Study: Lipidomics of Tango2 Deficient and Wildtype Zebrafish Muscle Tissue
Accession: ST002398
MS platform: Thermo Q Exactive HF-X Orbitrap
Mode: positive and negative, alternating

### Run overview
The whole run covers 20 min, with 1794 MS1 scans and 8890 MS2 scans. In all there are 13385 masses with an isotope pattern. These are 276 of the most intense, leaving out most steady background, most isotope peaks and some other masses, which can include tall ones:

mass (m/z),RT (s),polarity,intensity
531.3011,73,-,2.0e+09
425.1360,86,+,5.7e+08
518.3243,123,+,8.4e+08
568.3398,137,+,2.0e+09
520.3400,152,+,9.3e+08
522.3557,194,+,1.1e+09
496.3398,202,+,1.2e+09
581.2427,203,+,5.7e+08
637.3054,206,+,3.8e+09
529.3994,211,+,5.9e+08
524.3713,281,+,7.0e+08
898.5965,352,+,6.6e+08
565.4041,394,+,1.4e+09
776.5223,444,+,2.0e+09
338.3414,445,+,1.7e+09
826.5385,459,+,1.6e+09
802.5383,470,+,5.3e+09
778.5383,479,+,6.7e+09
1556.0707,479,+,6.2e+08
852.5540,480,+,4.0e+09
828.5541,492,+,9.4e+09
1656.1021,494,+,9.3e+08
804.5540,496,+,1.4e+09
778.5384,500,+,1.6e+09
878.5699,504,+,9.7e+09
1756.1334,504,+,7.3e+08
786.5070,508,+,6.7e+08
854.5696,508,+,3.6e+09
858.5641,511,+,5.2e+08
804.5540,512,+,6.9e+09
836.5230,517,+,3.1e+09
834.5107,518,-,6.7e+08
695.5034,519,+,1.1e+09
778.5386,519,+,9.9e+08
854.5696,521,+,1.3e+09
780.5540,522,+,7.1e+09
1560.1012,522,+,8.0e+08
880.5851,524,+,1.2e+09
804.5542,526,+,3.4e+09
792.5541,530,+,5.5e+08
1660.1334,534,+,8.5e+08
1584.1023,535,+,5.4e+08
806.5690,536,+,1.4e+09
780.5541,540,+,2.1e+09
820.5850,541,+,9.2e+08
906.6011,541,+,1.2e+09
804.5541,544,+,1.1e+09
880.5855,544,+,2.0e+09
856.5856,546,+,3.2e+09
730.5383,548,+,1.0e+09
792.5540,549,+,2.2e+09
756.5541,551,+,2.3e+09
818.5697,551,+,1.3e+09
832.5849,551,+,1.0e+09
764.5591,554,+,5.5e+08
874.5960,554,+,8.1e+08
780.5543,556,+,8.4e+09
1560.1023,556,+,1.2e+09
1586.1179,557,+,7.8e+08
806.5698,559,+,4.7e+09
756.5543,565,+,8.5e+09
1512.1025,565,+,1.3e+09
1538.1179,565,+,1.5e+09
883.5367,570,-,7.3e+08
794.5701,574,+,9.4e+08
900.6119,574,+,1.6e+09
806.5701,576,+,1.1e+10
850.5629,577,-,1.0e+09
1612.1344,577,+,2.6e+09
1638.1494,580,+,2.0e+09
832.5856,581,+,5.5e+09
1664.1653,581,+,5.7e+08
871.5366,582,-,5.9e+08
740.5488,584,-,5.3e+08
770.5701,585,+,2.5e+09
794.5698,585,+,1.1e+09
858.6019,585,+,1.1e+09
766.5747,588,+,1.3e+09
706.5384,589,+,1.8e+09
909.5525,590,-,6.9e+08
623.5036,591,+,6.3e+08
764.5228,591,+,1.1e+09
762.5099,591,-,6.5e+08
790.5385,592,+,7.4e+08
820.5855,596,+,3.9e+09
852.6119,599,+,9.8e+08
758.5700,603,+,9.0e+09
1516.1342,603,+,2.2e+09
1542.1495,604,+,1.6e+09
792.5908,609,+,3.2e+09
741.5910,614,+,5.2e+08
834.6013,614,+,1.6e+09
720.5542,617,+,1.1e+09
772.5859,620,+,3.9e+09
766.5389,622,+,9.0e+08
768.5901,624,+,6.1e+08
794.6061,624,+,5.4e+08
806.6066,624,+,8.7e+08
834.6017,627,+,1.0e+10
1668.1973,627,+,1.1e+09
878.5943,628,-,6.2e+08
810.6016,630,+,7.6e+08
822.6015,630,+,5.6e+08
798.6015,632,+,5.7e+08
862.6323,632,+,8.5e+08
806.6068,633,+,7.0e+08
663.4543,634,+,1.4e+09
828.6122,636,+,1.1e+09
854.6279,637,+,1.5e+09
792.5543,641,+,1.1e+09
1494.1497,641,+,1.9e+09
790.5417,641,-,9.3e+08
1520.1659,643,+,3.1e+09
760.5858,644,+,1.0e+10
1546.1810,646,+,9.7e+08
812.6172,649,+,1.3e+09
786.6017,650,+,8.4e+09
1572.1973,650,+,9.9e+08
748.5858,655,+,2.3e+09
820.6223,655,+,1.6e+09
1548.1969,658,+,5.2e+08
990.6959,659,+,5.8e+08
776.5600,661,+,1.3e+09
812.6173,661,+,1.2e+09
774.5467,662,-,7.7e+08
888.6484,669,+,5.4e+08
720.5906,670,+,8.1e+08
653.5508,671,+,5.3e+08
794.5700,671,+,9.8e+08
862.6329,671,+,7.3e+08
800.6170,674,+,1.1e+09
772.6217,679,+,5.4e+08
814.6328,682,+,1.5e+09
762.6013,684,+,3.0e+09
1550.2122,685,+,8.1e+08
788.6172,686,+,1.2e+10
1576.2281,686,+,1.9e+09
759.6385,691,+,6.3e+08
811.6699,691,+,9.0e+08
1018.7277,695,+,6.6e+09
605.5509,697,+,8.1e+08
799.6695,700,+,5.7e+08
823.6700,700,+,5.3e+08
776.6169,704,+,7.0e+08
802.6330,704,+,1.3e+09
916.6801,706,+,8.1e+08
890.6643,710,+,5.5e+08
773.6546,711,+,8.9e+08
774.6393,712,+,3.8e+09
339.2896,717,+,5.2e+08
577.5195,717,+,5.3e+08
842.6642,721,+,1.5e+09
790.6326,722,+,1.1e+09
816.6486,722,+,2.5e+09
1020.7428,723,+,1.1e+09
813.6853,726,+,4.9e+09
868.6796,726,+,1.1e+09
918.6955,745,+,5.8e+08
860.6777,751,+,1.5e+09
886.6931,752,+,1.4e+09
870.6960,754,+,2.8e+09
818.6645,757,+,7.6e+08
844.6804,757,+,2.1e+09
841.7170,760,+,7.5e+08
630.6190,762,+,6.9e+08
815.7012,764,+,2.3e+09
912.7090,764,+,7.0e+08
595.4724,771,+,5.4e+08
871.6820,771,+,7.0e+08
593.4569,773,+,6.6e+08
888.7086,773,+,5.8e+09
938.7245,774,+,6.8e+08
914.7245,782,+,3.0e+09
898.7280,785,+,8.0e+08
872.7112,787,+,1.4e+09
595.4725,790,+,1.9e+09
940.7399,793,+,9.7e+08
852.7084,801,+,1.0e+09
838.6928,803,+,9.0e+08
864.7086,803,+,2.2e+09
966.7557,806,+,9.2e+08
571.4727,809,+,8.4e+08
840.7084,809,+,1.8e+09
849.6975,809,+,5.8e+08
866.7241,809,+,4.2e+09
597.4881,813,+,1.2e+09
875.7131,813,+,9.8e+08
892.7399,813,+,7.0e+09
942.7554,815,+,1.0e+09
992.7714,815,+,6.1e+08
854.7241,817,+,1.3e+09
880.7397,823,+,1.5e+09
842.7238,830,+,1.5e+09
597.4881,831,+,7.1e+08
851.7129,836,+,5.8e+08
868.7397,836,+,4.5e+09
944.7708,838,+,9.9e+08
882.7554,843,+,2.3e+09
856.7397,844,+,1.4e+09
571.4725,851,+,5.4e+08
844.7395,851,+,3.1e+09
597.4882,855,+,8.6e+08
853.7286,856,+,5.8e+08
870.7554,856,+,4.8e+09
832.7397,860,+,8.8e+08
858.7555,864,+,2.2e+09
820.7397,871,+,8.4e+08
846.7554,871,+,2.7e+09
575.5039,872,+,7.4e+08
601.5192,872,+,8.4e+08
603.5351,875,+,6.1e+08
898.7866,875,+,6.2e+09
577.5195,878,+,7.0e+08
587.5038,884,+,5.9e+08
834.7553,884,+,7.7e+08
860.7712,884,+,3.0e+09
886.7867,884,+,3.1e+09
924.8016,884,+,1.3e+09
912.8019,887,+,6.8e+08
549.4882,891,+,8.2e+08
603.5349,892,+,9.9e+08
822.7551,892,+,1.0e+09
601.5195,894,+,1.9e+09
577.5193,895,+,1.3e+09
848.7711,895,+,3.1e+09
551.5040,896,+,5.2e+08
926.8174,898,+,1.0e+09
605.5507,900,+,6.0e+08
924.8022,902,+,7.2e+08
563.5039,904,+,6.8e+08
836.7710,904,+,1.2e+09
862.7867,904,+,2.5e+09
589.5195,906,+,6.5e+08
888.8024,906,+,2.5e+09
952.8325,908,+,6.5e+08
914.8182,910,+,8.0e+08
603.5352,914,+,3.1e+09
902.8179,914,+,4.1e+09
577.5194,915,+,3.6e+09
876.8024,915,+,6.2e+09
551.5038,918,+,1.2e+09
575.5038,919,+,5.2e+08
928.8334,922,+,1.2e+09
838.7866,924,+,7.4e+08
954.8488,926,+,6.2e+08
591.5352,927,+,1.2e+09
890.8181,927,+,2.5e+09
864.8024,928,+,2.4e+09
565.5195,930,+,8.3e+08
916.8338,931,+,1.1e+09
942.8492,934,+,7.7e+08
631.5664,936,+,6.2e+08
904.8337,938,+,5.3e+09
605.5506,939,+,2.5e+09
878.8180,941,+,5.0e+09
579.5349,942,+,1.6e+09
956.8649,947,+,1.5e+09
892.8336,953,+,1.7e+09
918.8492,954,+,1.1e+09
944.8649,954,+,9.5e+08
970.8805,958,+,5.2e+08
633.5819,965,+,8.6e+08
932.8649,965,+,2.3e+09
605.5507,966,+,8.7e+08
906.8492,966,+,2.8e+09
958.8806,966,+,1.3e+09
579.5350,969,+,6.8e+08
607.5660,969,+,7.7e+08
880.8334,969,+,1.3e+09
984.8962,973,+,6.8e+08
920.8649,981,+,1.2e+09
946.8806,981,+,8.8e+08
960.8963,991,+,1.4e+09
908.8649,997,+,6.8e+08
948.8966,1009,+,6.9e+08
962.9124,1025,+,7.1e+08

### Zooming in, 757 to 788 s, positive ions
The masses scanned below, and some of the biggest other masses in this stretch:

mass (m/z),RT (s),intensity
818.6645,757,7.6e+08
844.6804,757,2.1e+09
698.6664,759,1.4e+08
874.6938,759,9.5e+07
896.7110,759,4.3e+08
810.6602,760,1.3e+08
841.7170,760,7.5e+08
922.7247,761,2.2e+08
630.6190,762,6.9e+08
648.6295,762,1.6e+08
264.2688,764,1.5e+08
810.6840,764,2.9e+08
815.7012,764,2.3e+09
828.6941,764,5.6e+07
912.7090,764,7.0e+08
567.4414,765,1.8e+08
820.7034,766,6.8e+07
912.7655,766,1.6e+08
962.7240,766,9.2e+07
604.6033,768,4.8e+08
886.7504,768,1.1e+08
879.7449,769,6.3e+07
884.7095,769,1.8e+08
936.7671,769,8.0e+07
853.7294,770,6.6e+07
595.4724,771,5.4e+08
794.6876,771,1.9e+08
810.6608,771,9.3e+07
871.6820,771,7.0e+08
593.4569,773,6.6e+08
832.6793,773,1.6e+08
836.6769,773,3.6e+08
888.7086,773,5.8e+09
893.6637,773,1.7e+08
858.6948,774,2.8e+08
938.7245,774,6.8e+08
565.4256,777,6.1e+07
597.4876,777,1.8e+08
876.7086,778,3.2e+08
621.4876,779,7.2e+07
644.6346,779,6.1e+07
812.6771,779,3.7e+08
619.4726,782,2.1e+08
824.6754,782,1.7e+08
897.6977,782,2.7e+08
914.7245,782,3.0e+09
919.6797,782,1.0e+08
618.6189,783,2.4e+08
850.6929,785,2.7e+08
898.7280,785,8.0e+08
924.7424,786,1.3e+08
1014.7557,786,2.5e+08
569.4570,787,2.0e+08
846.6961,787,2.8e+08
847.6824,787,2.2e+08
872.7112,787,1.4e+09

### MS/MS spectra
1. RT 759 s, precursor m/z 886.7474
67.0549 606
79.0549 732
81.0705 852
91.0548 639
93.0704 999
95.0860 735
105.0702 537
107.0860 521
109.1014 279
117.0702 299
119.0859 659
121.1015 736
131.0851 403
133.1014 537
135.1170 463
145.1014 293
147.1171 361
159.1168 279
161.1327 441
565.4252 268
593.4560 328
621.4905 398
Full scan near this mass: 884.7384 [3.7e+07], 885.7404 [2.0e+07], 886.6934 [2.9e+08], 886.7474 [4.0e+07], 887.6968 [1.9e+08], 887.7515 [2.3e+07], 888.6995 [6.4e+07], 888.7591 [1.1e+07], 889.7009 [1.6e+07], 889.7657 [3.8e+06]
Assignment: Best ion formula, uncertain: C55H100NO7+. The spectrum may be mixed.
Assigned peaks: 67.0549 = C5H7+; 79.0549 = C6H7+; 81.0705 = C6H9+; 91.0548 = C7H7+; 93.0704 = C7H9+; 95.0860 = C7H11+; 105.0702 = C8H9+; 107.0860 = C8H11+; 109.1014 = C8H13+; 117.0702 = C9H9+; 119.0859 = C9H11+; 121.1015 = C9H13+; 133.1014 = C10H13+; 135.1170 = C10H15+; 145.1014 = C11H13+; 147.1171 = C11H15+; 159.1168 = C12H15+; 161.1327 = C12H17+

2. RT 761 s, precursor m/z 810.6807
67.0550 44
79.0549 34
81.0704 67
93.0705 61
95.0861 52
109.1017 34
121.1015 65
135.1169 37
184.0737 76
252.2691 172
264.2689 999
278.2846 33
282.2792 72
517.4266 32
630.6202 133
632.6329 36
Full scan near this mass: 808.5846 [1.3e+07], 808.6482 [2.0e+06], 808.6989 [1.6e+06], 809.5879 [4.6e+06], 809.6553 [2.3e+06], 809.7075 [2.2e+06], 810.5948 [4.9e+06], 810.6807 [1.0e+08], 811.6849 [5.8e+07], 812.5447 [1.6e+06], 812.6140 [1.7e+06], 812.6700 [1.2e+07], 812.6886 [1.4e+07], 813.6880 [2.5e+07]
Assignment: [M+H]+ of HexCer 18:1;O2/24:1, C48H91NO8 (rule-based lipid annotation).
Assigned peaks: 67.0550 = C5H7+; 81.0704 = C6H9+; 93.0705 = C7H9+; 95.0861 = C7H11+; 121.1015 = C9H13+; 252.2691 = C17H34N+; 264.2689 = C18H34N+; 630.6202 = C42H80NO2+

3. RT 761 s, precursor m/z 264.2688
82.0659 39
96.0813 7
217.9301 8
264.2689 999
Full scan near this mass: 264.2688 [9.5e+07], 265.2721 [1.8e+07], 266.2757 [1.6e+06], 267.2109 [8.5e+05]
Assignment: Comes out with scan 2, whose fragments include this mass, so it may be a piece formed before the scan. From this scan alone: The ion is C18H34N+. May be an in-source fragment.
Assigned peaks: 82.0659 = C5H8N+; 96.0813 = C6H10N+; 264.2689 = C18H34N+ precursor

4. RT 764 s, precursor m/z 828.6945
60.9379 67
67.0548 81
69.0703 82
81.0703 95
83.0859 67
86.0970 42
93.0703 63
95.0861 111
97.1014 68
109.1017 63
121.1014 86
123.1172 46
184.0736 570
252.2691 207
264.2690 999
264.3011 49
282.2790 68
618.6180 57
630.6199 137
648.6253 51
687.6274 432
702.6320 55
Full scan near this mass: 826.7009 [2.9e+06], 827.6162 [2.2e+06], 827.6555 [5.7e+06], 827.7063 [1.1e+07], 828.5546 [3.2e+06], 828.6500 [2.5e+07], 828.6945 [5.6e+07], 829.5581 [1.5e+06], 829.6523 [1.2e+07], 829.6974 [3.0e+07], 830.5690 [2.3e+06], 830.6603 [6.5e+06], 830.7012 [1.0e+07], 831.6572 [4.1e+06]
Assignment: Low-mass fragments fit 121.1014 C9H13+, 109.1017 C8H13+, 97.1014 C7H13+, 95.0861 C7H11+, 93.0703 C7H9+, 83.0859 C6H11+, 81.0703 C6H9+, 69.0703 C5H9+, 67.0548 C5H7+. Formula: undetermined. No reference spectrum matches.

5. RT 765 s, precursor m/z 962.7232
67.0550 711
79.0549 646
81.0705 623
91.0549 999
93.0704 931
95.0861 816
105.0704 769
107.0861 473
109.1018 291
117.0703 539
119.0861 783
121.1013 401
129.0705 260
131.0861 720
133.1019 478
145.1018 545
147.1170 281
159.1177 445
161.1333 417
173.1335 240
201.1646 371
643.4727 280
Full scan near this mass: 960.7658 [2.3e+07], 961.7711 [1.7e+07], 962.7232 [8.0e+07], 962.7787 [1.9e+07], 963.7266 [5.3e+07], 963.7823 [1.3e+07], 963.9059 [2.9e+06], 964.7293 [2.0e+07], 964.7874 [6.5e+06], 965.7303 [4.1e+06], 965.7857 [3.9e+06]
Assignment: Best ion formula, uncertain: C63H96NO6+.
Assigned peaks: 67.0550 = C5H7+; 79.0549 = C6H7+; 81.0705 = C6H9+; 91.0549 = C7H7+; 93.0704 = C7H9+; 95.0861 = C7H11+; 105.0704 = C8H9+; 107.0861 = C8H11+; 109.1018 = C8H13+; 117.0703 = C9H9+; 119.0861 = C9H11+; 121.1013 = C9H13+; 129.0705 = C10H9+; 131.0861 = C10H11+; 133.1019 = C10H13+; 145.1018 = C11H13+; 147.1170 = C11H15+; 159.1177 = C12H15+; 161.1333 = C12H17+; 173.1335 = C13H17+; 201.1646 = C15H21+; 643.4727 = C43H63O4+

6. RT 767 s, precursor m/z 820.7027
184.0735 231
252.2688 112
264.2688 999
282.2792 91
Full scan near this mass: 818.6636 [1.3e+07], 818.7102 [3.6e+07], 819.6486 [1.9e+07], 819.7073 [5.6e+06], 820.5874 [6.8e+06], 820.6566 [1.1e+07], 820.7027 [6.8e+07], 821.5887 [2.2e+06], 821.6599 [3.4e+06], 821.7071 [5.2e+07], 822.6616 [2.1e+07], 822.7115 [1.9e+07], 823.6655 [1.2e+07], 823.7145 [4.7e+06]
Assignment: Tentatively the lipid HexCer 44:2;O2 (C50H95NO8, [M+H-H2O]+).
Assigned peaks: 252.2688 = C17H34N+; 264.2688 = C18H34N+

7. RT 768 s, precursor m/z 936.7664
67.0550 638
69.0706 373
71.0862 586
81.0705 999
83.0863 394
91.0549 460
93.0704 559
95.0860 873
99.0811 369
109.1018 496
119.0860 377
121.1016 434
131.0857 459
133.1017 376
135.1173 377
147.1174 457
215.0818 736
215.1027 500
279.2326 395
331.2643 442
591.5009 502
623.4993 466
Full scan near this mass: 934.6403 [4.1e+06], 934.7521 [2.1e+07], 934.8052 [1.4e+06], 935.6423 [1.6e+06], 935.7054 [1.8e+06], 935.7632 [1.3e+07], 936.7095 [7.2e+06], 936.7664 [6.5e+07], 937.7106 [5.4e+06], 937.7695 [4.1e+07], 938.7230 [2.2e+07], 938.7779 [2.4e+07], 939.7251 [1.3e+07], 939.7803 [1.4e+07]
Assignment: Low-mass fragments fit 147.1174 C11H15+, 135.1173 C10H15+, 133.1017 C10H13+, 131.0857 C10H11+, 121.1016 C9H13+, 119.0860 C9H11+, 109.1018 C8H13+, 99.0811 C6H11O+, 95.0860 C7H11+, 93.0704 C7H9+, 91.0549 C7H7+, 83.0863 C6H11+, 81.0705 C6H9+, 71.0862 C5H11+, 69.0706 C5H9+, 67.0550 C5H7+. Formula: undetermined. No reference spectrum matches.

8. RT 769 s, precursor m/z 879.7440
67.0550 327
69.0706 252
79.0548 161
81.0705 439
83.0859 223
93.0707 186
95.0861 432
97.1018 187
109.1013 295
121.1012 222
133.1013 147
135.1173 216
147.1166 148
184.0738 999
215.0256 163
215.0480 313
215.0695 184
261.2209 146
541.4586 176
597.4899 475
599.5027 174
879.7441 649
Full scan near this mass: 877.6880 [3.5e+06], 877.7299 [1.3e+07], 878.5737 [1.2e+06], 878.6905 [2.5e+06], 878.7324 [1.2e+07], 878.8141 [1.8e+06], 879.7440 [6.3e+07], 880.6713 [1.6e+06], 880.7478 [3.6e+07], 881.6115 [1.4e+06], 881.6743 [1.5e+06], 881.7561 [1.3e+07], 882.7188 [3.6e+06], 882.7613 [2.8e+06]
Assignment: Low-mass fragments fit 135.1173 C10H15+, 133.1013 C10H13+, 121.1012 C9H13+, 109.1013 C8H13+, 97.1018 C7H13+, 95.0861 C7H11+, 93.0707 C7H9+, 83.0859 C6H11+, 81.0705 C6H9+, 79.0548 C6H7+, 69.0706 C5H9+, 67.0550 C5H7+. Formula: undetermined. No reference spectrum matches.

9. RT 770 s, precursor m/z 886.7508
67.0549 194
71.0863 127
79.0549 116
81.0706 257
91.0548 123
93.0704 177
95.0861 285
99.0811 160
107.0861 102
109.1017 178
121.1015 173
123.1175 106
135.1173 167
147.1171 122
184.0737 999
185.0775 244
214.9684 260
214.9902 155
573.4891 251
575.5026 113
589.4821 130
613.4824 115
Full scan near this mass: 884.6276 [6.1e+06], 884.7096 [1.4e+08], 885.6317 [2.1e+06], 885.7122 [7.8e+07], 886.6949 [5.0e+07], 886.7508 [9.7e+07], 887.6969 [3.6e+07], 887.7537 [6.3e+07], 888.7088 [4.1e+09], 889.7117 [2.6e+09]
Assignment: Low-mass fragments fit 147.1171 C11H15+, 135.1173 C10H15+, 123.1175 C9H15+, 121.1015 C9H13+, 109.1017 C8H13+, 107.0861 C8H11+, 99.0811 C6H11O+, 95.0861 C7H11+, 93.0704 C7H9+, 91.0548 C7H7+, 81.0706 C6H9+, 79.0549 C6H7+, 71.0863 C5H11+, 67.0549 C5H7+. Formula: undetermined. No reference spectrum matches.

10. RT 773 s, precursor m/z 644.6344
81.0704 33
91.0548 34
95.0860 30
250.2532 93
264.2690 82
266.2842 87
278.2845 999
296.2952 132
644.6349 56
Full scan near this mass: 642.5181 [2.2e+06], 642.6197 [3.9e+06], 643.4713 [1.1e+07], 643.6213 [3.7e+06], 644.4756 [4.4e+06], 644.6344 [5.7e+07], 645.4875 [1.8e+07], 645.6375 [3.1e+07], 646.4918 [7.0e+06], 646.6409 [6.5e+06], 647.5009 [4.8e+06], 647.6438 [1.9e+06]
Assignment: The ion is C43H82NO2+. Likely class: Sphingolipids. A better scan would help confirm this.
Assigned peaks: 250.2532 = C17H32N+; 264.2690 = C18H34N+; 278.2845 = C19H36N+; 296.2952 = C19H38NO+; 644.6349 = C43H82NO2+ precursor

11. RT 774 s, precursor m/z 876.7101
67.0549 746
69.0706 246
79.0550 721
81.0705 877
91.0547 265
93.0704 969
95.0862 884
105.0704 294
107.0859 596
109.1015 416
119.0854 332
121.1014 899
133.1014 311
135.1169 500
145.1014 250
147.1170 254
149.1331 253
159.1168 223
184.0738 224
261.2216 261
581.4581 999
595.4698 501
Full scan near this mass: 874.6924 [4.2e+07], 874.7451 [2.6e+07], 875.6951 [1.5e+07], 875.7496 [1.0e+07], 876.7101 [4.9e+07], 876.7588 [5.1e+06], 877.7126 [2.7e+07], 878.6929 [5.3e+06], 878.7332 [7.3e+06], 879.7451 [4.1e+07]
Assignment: C56H94NO6+; most likely C56H90O6 as [M+NH4]+. No structure assigned. Likely class: Glycerolipids.
Assigned peaks: 67.0549 = C5H7+; 69.0706 = C5H9+; 79.0550 = C6H7+; 81.0705 = C6H9+; 91.0547 = C7H7+; 93.0704 = C7H9+; 95.0862 = C7H11+; 105.0704 = C8H9+; 107.0859 = C8H11+; 109.1015 = C8H13+; 119.0854 = C9H11+; 121.1014 = C9H13+; 133.1014 = C10H13+; 135.1169 = C10H15+; 145.1014 = C11H13+; 147.1170 = C11H15+; 149.1331 = C11H17+; 159.1168 = C12H15+; 261.2216 = C18H29O+; 581.4581 = C38H61O4+

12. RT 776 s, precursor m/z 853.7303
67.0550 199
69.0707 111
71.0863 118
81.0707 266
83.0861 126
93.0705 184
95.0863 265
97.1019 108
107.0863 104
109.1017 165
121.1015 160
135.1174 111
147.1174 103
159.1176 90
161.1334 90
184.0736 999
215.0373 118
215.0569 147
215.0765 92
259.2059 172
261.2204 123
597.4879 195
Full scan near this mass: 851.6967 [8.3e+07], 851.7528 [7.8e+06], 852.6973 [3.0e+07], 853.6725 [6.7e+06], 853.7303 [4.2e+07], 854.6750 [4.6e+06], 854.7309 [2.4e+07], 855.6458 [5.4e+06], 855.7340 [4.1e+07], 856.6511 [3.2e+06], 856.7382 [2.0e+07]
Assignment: Low-mass fragments fit 161.1334 C12H17+, 159.1176 C12H15+, 147.1174 C11H15+, 135.1174 C10H15+, 121.1015 C9H13+, 109.1017 C8H13+, 107.0863 C8H11+, 97.1019 C7H13+, 95.0863 C7H11+, 93.0705 C7H9+, 83.0861 C6H11+, 81.0707 C6H9+, 71.0863 C5H11+, 69.0707 C5H9+, 67.0550 C5H7+. Formula: undetermined. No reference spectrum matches.

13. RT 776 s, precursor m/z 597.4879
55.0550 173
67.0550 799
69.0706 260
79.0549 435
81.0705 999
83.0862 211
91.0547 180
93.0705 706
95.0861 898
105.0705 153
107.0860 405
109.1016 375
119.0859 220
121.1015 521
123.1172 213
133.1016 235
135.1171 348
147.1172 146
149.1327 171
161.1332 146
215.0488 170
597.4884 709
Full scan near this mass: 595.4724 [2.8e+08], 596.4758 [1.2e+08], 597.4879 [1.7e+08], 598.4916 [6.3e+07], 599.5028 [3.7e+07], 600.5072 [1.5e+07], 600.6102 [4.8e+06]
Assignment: Best ion formula, uncertain: C39H65O4+.
Assigned peaks: 55.0550 = C4H7+; 67.0550 = C5H7+; 69.0706 = C5H9+; 79.0549 = C6H7+; 81.0705 = C6H9+; 83.0862 = C6H11+; 91.0547 = C7H7+; 93.0705 = C7H9+; 95.0861 = C7H11+; 105.0705 = C8H9+; 107.0860 = C8H11+; 109.1016 = C8H13+; 119.0859 = C9H11+; 121.1015 = C9H13+; 123.1172 = C9H15+; 133.1016 = C10H13+; 135.1171 = C10H15+; 147.1172 = C11H15+; 149.1327 = C11H17+; 161.1332 = C12H17+; 597.4884 = C39H65O4+ precursor

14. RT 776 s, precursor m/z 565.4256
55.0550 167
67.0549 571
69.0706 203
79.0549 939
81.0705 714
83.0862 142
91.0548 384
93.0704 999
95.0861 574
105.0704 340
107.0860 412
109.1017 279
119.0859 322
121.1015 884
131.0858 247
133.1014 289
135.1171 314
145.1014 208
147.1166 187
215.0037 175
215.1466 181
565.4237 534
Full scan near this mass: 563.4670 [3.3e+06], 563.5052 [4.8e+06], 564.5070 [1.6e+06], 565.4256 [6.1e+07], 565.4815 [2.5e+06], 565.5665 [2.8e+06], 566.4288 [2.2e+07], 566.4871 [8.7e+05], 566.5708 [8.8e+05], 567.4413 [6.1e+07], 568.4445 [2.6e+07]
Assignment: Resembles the [M+H-H2O]+ spectrum of DG 36:6 (m/z 595.4721); the precursor differs by -C2H6. Ion formula C37H57O4+. The scaffold is a hypothesis.
Assigned peaks: 67.0549 = C5H7+; 79.0549 = C6H7+; 81.0705 = C6H9+; 83.0862 = C6H11+; 91.0548 = C7H7+; 93.0704 = C7H9+; 95.0861 = C7H11+; 105.0704 = C8H9+; 107.0860 = C8H11+; 109.1017 = C8H13+; 119.0859 = C9H11+; 121.1015 = C9H13+; 131.0858 = C10H11+; 133.1014 = C10H13+; 135.1171 = C10H15+; 145.1014 = C11H13+; 147.1166 = C11H15+; 565.4237 = C37H57O4+ precursor

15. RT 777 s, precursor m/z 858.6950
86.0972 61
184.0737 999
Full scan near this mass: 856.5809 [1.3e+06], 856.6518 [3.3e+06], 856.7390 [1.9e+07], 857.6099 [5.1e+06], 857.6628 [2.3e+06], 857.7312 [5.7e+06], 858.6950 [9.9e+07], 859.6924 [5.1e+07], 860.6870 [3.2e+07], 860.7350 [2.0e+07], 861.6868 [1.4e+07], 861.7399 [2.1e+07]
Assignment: Fragments are those of a phosphatidylcholine. Mass fits PC 41:1, C49H96NO8P, as [M+H]+.
Assigned peaks: 86.0972 = C5H12N+; 184.0737 = C5H15NO4P+

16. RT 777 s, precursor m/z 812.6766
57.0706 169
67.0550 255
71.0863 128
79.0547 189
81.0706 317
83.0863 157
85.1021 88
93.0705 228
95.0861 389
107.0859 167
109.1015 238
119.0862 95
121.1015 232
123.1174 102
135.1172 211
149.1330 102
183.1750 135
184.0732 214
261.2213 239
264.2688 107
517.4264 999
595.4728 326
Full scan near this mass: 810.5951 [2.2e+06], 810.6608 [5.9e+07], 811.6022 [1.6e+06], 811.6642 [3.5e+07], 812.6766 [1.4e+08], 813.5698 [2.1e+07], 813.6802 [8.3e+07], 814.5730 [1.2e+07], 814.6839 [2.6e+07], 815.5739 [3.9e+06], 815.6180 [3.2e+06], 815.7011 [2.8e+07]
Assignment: Lipid: TG 48:6 (C51H86O6, [M+NH4]+).
Assigned peaks: 57.0706 = C4H9+; 67.0550 = C5H7+; 71.0863 = C5H11+; 79.0547 = C6H7+; 81.0706 = C6H9+; 83.0863 = C6H11+; 85.1021 = C6H13+; 93.0705 = C7H9+; 95.0861 = C7H11+; 107.0859 = C8H11+; 109.1015 = C8H13+; 119.0862 = C9H11+; 121.1015 = C9H13+; 123.1174 = C9H15+; 135.1172 = C10H15+; 149.1330 = C11H17+; 183.1750 = C12H23O+; 264.2688 = C18H34N+; 517.4264 = C33H57O4+; 595.4728 = C39H63O4+

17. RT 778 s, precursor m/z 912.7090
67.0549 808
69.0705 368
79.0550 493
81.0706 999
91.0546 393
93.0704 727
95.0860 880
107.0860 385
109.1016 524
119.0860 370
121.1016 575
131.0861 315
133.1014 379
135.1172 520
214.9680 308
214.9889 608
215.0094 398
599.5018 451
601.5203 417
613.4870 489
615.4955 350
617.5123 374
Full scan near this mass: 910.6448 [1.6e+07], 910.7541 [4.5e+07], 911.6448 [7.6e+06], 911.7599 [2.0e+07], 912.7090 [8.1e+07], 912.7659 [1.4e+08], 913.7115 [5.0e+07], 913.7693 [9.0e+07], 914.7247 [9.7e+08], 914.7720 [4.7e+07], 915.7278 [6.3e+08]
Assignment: Best ion formula, uncertain: C59H94NO6+. The spectrum may be mixed.
Assigned peaks: 67.0549 = C5H7+; 69.0705 = C5H9+; 79.0550 = C6H7+; 81.0706 = C6H9+; 91.0546 = C7H7+; 93.0704 = C7H9+; 95.0860 = C7H11+; 107.0860 = C8H11+; 109.1016 = C8H13+; 119.0860 = C9H11+; 121.1016 = C9H13+; 131.0861 = C10H11+; 133.1014 = C10H13+; 135.1172 = C10H15+; 601.5203 = C39H69O4+; 613.4870 = C39H65O5+; 617.5123 = C46H65+

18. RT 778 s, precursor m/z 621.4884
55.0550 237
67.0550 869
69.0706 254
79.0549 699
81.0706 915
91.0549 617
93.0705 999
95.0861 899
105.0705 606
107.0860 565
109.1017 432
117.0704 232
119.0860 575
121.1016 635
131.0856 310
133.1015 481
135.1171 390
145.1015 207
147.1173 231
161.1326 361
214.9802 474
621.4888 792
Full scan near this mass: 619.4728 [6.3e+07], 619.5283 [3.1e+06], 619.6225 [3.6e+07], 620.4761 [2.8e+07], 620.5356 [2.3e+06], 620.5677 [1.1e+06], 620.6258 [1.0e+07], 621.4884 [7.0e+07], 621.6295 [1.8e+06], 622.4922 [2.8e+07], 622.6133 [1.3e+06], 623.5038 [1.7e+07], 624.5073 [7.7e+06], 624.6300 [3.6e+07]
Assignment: Best ion formula, uncertain: C41H65O4+.
Assigned peaks: 55.0550 = C4H7+; 67.0550 = C5H7+; 69.0706 = C5H9+; 79.0549 = C6H7+; 81.0706 = C6H9+; 91.0549 = C7H7+; 93.0705 = C7H9+; 95.0861 = C7H11+; 105.0705 = C8H9+; 107.0860 = C8H11+; 109.1017 = C8H13+; 117.0704 = C9H9+; 119.0860 = C9H11+; 121.1016 = C9H13+; 131.0856 = C10H11+; 133.1015 = C10H13+; 135.1171 = C10H15+; 145.1015 = C11H13+; 147.1173 = C11H15+; 161.1326 = C12H17+; 621.4888 = C41H65O4+ precursor

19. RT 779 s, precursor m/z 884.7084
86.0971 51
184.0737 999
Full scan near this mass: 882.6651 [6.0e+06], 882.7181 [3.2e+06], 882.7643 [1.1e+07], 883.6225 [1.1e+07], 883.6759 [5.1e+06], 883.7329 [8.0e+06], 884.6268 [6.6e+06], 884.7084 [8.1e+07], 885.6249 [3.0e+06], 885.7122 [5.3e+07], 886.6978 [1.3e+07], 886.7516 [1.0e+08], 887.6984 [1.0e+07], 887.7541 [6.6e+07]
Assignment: C51H99NO8P+; most likely C51H98NO8P as [M+H]+. No structure assigned. Likely class: Glycerophospholipids.
Assigned peaks: 86.0971 = C5H12N+; 184.0737 = C5H15NO4P+

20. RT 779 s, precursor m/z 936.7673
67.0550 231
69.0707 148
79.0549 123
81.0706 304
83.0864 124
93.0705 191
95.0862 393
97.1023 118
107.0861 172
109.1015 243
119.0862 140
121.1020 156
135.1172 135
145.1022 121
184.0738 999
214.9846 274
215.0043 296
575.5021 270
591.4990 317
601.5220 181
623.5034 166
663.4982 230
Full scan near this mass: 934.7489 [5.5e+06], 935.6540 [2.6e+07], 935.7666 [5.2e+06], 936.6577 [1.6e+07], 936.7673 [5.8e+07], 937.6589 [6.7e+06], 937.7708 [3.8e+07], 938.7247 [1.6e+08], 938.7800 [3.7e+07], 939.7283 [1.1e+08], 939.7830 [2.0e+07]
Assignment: Low-mass fragments fit 145.1022 C11H13+, 135.1172 C10H15+, 121.1020 C9H13+, 119.0862 C9H11+, 109.1015 C8H13+, 107.0861 C8H11+, 97.1023 C7H13+, 95.0862 C7H11+, 93.0705 C7H9+, 83.0864 C6H11+, 81.0706 C6H9+, 79.0549 C6H7+, 69.0707 C5H9+, 67.0550 C5H7+. Formula: undetermined. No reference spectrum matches.

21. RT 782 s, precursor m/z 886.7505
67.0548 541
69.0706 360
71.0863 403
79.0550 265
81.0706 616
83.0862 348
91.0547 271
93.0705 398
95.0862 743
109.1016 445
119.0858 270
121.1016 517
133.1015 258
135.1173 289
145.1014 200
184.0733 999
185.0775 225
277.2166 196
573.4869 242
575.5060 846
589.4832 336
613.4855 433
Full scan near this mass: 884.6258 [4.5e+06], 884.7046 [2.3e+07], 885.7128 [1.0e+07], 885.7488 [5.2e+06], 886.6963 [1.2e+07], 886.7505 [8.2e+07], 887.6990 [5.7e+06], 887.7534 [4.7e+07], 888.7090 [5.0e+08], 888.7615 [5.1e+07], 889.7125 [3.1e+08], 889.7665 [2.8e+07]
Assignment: Low-mass fragments fit 145.1014 C11H13+, 135.1173 C10H15+, 133.1015 C10H13+, 121.1016 C9H13+, 119.0858 C9H11+, 109.1016 C8H13+, 95.0862 C7H11+, 93.0705 C7H9+, 91.0547 C7H7+, 83.0862 C6H11+, 81.0706 C6H9+, 79.0550 C6H7+, 71.0863 C5H11+, 69.0706 C5H9+, 67.0548 C5H7+. Formula: undetermined. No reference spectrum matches.

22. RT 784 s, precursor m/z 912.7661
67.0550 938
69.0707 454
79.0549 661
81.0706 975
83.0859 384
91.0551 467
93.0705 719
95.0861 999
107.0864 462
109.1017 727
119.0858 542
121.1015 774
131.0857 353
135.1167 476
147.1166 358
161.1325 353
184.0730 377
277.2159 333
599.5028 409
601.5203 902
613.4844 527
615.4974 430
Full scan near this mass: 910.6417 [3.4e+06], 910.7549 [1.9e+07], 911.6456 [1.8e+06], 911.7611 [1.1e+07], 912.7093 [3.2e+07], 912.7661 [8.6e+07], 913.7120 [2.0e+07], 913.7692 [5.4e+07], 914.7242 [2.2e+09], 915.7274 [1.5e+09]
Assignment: Low-mass fragments fit 131.0857 C10H11+, 121.1015 C9H13+, 119.0858 C9H11+, 109.1017 C8H13+, 107.0864 C8H11+, 95.0861 C7H11+, 93.0705 C7H9+, 91.0551 C7H7+, 83.0859 C6H11+, 81.0706 C6H9+, 79.0549 C6H7+, 69.0707 C5H9+, 67.0550 C5H7+. Formula: undetermined. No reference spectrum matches. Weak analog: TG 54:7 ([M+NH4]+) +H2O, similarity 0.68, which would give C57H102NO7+.

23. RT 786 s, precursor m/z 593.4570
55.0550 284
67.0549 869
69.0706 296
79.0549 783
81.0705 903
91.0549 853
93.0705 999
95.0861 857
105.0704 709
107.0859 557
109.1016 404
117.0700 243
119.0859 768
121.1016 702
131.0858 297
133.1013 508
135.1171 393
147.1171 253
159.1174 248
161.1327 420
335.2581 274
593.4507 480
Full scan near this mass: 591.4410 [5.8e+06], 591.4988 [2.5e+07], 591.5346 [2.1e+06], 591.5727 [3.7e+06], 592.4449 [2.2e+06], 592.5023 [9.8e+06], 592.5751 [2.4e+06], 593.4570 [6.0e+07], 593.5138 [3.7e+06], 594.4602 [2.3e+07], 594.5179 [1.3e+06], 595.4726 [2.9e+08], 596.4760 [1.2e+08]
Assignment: C39H61O4+; most likely C39H62O5 as [M+H-H2O]+. No structure assigned.
Assigned peaks: 55.0550 = C4H7+; 67.0549 = C5H7+; 69.0706 = C5H9+; 79.0549 = C6H7+; 81.0705 = C6H9+; 91.0549 = C7H7+; 93.0705 = C7H9+; 95.0861 = C7H11+; 105.0704 = C8H9+; 107.0859 = C8H11+; 109.1016 = C8H13+; 117.0700 = C9H9+; 119.0859 = C9H11+; 121.1016 = C9H13+; 131.0858 = C10H11+; 133.1013 = C10H13+; 135.1171 = C10H15+; 147.1171 = C11H15+; 159.1174 = C12H15+; 161.1327 = C12H17+

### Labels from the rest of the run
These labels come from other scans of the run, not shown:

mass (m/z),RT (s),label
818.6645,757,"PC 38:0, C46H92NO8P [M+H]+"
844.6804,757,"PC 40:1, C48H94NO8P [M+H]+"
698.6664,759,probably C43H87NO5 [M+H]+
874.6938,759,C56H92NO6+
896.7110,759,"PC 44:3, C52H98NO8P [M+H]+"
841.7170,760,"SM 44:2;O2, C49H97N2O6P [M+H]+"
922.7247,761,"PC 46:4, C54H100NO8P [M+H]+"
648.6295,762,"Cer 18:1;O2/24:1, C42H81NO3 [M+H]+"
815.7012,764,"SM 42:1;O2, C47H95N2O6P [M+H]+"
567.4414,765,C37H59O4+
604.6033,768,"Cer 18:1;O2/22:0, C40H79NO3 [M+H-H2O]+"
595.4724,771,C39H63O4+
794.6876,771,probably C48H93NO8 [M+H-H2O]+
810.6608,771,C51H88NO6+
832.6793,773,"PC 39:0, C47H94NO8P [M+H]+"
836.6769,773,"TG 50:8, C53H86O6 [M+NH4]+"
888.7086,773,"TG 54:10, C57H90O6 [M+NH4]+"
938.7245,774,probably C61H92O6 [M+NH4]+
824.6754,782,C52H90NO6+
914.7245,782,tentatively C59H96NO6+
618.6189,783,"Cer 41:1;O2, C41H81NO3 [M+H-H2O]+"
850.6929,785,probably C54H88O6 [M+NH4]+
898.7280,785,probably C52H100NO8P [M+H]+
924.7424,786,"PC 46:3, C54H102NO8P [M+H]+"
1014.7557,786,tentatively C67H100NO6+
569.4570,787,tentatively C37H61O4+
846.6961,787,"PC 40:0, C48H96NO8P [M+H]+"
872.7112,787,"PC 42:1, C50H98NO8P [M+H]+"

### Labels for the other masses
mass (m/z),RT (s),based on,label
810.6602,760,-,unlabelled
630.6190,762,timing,probably [M+H-H2O]+ of the molecule that gives 648.6295 (Cer 18:1;O2/24:1)
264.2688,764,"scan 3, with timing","C18H34N+, probably an in-source fragment of the molecule that gives 810.6840 (HexCer 18:1;O2/24:1)"
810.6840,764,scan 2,"HexCer 18:1;O2/24:1, C48H91NO8 [M+H]+"
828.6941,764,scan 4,unlabelled
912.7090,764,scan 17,tentatively C59H94NO6+ (the spectrum may be mixed)
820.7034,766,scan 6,"tentatively HexCer 44:2;O2, C50H95NO8 [M+H-H2O]+"
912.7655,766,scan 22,unlabelled
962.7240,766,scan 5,tentatively C63H96NO6+
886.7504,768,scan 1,tentatively C55H100NO7+ (the spectrum may be mixed)
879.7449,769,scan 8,unlabelled
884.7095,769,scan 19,probably C51H98NO8P [M+H]+
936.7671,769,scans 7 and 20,unlabelled
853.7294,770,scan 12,unlabelled
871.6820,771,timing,probably [M+H]+ of the molecule that gives 888.7086 (TG 54:10)
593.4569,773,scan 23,probably C39H62O5 [M+H-H2O]+
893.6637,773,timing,probably [M+Na]+ of the molecule that gives 888.7086 (TG 54:10)
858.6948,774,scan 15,"PC 41:1, C49H96NO8P [M+H]+"
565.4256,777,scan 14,C37H57O4+
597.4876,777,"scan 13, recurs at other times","tentatively C39H65O4+ (perhaps background, or a peak's tail)"
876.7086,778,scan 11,probably C56H90O6 [M+NH4]+
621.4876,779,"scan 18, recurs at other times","tentatively C41H65O4+ (perhaps background, or a peak's tail)"
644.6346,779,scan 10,probably C43H82NO2+
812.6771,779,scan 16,"TG 48:6, C51H86O6 [M+NH4]+"
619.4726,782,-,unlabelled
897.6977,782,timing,probably [M+H]+ of the molecule that gives 914.7245 (tentatively C59H92O6)
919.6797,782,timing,probably [M+Na]+ of the molecule that gives 914.7245 (tentatively C59H92O6)
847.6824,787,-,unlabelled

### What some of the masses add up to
- At 762 s, 2 masses probably come from one molecule, Cer 18:1;O2/24:1 (C42H81NO3): 648.6295 [M+H]+ and 630.6190 [M+H-H2O]+.
- At 764 s, 2 masses probably come from one molecule, HexCer 18:1;O2/24:1 (C48H91NO8): 810.6840 [M+H]+ and 264.2688 fragment.
- At 773 s, 3 masses probably come from one molecule, TG 54:10 (C57H90O6): 888.7086 [M+NH4]+, 871.6820 [M+H]+ and 893.6637 [M+Na]+.
- At 782 s, 3 masses probably come from one molecule, C59H92O6: 914.7245 [M+NH4]+, 897.6977 [M+H]+ and 919.6797 [M+Na]+.